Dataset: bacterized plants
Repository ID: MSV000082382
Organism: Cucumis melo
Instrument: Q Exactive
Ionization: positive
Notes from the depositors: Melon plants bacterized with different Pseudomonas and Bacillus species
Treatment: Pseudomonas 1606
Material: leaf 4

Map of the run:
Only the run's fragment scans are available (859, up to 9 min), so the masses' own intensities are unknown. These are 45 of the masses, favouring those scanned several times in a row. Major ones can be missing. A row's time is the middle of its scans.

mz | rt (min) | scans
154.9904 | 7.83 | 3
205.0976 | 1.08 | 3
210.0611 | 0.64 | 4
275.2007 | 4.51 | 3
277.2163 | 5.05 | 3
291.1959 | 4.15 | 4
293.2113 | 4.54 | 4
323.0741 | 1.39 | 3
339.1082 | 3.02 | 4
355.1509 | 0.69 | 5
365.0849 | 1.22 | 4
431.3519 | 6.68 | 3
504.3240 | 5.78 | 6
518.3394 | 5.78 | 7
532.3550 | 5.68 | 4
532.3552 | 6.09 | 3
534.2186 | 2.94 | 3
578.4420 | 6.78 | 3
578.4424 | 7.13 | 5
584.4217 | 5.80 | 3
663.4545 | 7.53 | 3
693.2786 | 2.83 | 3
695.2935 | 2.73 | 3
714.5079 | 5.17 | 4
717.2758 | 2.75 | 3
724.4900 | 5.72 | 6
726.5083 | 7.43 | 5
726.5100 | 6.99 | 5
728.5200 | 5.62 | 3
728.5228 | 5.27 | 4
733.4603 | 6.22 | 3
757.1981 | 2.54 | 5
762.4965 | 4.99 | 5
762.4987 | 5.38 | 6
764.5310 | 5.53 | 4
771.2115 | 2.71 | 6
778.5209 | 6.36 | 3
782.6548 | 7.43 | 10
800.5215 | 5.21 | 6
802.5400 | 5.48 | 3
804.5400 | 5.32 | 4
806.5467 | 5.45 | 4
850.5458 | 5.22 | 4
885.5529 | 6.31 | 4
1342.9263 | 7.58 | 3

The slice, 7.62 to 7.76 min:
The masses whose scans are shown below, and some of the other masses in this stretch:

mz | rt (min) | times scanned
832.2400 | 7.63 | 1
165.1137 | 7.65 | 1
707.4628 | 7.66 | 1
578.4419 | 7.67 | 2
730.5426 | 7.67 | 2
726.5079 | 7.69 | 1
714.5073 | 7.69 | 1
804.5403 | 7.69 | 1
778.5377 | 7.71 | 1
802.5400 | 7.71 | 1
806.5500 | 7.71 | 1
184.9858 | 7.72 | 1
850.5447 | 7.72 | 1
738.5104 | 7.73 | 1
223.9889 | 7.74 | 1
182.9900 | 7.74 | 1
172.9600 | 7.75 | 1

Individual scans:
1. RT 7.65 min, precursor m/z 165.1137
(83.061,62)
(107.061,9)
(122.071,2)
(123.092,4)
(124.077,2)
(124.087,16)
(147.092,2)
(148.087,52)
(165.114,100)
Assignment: Ion formula C8H13N4+; adduct and structure open.
Assigned peaks:
  m/z 83.061 C4H7N2+ (loss of C4H6N2)
  m/z 107.061 C6H7N2+ (loss of C2H6N2)
  m/z 123.092 C7H11N2+ (loss of CH2N2)
  m/z 124.087 C6H10N3+ (loss of C2H3N)
  m/z 148.087 C8H10N3+ (loss of NH3)
  m/z 165.114 C8H13N4+ precursor

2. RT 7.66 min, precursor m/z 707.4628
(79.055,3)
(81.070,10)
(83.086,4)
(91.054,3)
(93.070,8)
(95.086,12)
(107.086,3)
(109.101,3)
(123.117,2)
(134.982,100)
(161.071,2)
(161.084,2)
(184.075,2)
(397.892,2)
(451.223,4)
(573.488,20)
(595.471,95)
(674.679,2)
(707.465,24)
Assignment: Likely formula C38H69O8P ([M+Na]+, ion C38H69NaO8P+). Class: Glycerophospholipids.
Assigned peaks:
  m/z 81.070 C6H9+
  m/z 93.070 C7H9+
  m/z 95.086 C7H11+
  m/z 134.982 CH5NaO4P+
  m/z 451.223 C22H37NaO6P+
  m/z 573.488 C37H65O4+ (loss of CH4NaO4P)
  m/z 707.465 C38H69NaO8P+ precursor

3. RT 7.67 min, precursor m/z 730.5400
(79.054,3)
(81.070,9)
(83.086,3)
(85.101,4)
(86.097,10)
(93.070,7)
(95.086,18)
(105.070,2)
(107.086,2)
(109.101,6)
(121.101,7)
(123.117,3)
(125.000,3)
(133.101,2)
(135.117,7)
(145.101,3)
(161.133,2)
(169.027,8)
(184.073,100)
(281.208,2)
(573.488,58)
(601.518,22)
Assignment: Level 3: PC 32:2 | C40H76NO8P | [M+H]+.
Assigned peaks:
  m/z 81.070 C6H9+
  m/z 85.101 C6H13+
  m/z 86.097 C5H12N+
  m/z 93.070 C7H9+
  m/z 95.086 C7H11+
  m/z 109.101 C8H13+
  m/z 121.101 C9H13+
  m/z 135.117 C10H15+
  m/z 169.027 C4H10O5P+
  m/z 184.073 C5H15NO4P+
  m/z 573.488 C37H65O4+
  m/z 601.518 C39H69O4+

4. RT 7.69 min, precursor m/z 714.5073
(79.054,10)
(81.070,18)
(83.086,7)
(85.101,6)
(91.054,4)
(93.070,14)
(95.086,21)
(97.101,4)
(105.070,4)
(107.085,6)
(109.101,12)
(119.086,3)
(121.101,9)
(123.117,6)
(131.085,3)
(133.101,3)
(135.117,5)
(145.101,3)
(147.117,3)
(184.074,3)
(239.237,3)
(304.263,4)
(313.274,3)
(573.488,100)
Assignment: [M+H]+ of PE 34:3, C39H72NO8P (rule-based lipid annotation). Only the total of carbons and double bonds is known.
Assigned peaks:
  m/z 79.054 C6H7+
  m/z 81.070 C6H9+
  m/z 83.086 C6H11+
  m/z 85.101 C6H13+
  m/z 93.070 C7H9+
  m/z 95.086 C7H11+
  m/z 107.085 C8H11+
  m/z 109.101 C8H13+
  m/z 121.101 C9H13+
  m/z 123.117 C9H15+
  m/z 135.117 C10H15+
  m/z 573.488 C37H65O4+ (loss of C2H8NO4P)

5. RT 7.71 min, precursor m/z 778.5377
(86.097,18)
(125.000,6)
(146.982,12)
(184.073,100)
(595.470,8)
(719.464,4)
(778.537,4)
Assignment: Ion formula C42H78NNaO8P+; adduct and structure open. Class: Glycerophospholipids.
Assigned peaks:
  m/z 86.097 C5H12N+
  m/z 146.982 C2H5NaO4P+
  m/z 719.464 C39H69NaO8P+ (loss of C3H9N)
  m/z 778.537 C42H78NNaO8P+ precursor

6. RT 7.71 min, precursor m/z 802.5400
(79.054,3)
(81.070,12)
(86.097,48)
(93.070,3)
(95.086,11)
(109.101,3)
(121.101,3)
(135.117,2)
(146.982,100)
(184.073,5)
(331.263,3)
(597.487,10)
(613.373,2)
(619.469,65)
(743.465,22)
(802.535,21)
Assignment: Likely formula C44H78NO8P ([M+Na]+, ion C44H78NNaO8P+). Class: Glycerophospholipids.
Assigned peaks:
  m/z 81.070 C6H9+
  m/z 86.097 C5H12N+
  m/z 95.086 C7H11+
  m/z 146.982 C2H5NaO4P+
  m/z 743.465 C41H69NaO8P+ (loss of C3H9N)
  m/z 802.535 C44H78NNaO8P+ precursor

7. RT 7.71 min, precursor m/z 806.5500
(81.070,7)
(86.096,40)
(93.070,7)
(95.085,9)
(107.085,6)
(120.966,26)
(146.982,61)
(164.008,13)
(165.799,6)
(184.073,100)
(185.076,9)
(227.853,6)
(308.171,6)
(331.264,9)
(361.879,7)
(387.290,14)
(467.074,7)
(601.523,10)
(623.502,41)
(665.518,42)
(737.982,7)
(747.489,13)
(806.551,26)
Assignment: Low-mass fragments fit 107.085 C8H11+, 95.085 C7H11+, 93.070 C7H9+, 86.096 C5H12N+, 81.070 C6H9+.

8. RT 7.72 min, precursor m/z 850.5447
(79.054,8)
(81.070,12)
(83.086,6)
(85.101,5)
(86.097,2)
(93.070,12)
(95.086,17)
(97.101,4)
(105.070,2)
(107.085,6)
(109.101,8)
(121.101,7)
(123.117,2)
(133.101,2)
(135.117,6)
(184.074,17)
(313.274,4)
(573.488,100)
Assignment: [M+NH4]+ of PI 34:3, C43H77O13P (rule-based lipid annotation). Sum composition; the individual chains are not resolved.
Assigned peaks:
  m/z 79.054 C6H7+
  m/z 81.070 C6H9+
  m/z 83.086 C6H11+
  m/z 85.101 C6H13+
  m/z 93.070 C7H9+
  m/z 95.086 C7H11+
  m/z 97.101 C7H13+
  m/z 107.085 C8H11+
  m/z 109.101 C8H13+
  m/z 121.101 C9H13+
  m/z 135.117 C10H15+
  m/z 313.274 C19H37O3+
  m/z 573.488 C37H65O4+

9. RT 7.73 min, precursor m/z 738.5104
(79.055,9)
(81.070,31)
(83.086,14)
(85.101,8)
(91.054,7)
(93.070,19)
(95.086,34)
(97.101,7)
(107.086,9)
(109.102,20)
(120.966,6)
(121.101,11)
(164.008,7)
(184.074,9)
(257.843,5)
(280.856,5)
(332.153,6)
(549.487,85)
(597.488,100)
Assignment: Ion formula C41H73NO8P+; adduct and structure open. Class: Glycerophospholipids.
Assigned peaks:
  m/z 79.055 C6H7+
  m/z 81.070 C6H9+
  m/z 83.086 C6H11+
  m/z 85.101 C6H13+
  m/z 91.054 C7H7+
  m/z 93.070 C7H9+
  m/z 95.086 C7H11+
  m/z 97.101 C7H13+
  m/z 107.086 C8H11+
  m/z 109.102 C8H13+
  m/z 121.101 C9H13+
  m/z 184.074 C5H15NO4P+
  m/z 549.487 C35H65O4+ (loss of C6H8NO4P)
  m/z 597.488 C39H65O4+ (loss of C2H8NO4P)

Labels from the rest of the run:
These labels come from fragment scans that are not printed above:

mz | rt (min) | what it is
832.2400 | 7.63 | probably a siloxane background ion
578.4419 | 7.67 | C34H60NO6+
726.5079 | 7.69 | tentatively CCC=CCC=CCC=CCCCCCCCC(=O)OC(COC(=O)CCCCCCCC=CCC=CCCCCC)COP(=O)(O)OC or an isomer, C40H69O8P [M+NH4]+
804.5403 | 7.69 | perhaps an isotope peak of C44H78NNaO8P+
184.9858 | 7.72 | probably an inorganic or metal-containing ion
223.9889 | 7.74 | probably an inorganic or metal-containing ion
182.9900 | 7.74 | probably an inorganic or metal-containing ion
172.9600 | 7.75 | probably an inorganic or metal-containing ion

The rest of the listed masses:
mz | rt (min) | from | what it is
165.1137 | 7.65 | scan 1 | C8H13N4+
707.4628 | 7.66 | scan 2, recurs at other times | probably C38H69O8P [M+Na]+ (perhaps background, or a peak's tail)
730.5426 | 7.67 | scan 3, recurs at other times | PC 32:2, C40H76NO8P [M+H]+ (perhaps background, or a peak's tail)
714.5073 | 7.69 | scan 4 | PE 34:3, C39H72NO8P [M+H]+
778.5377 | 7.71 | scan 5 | C42H78NNaO8P+
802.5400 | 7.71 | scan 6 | probably C44H78NO8P [M+Na]+
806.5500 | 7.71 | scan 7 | no label
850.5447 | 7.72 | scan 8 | PI 34:3, C43H77O13P [M+NH4]+
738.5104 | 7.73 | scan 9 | C41H73NO8P+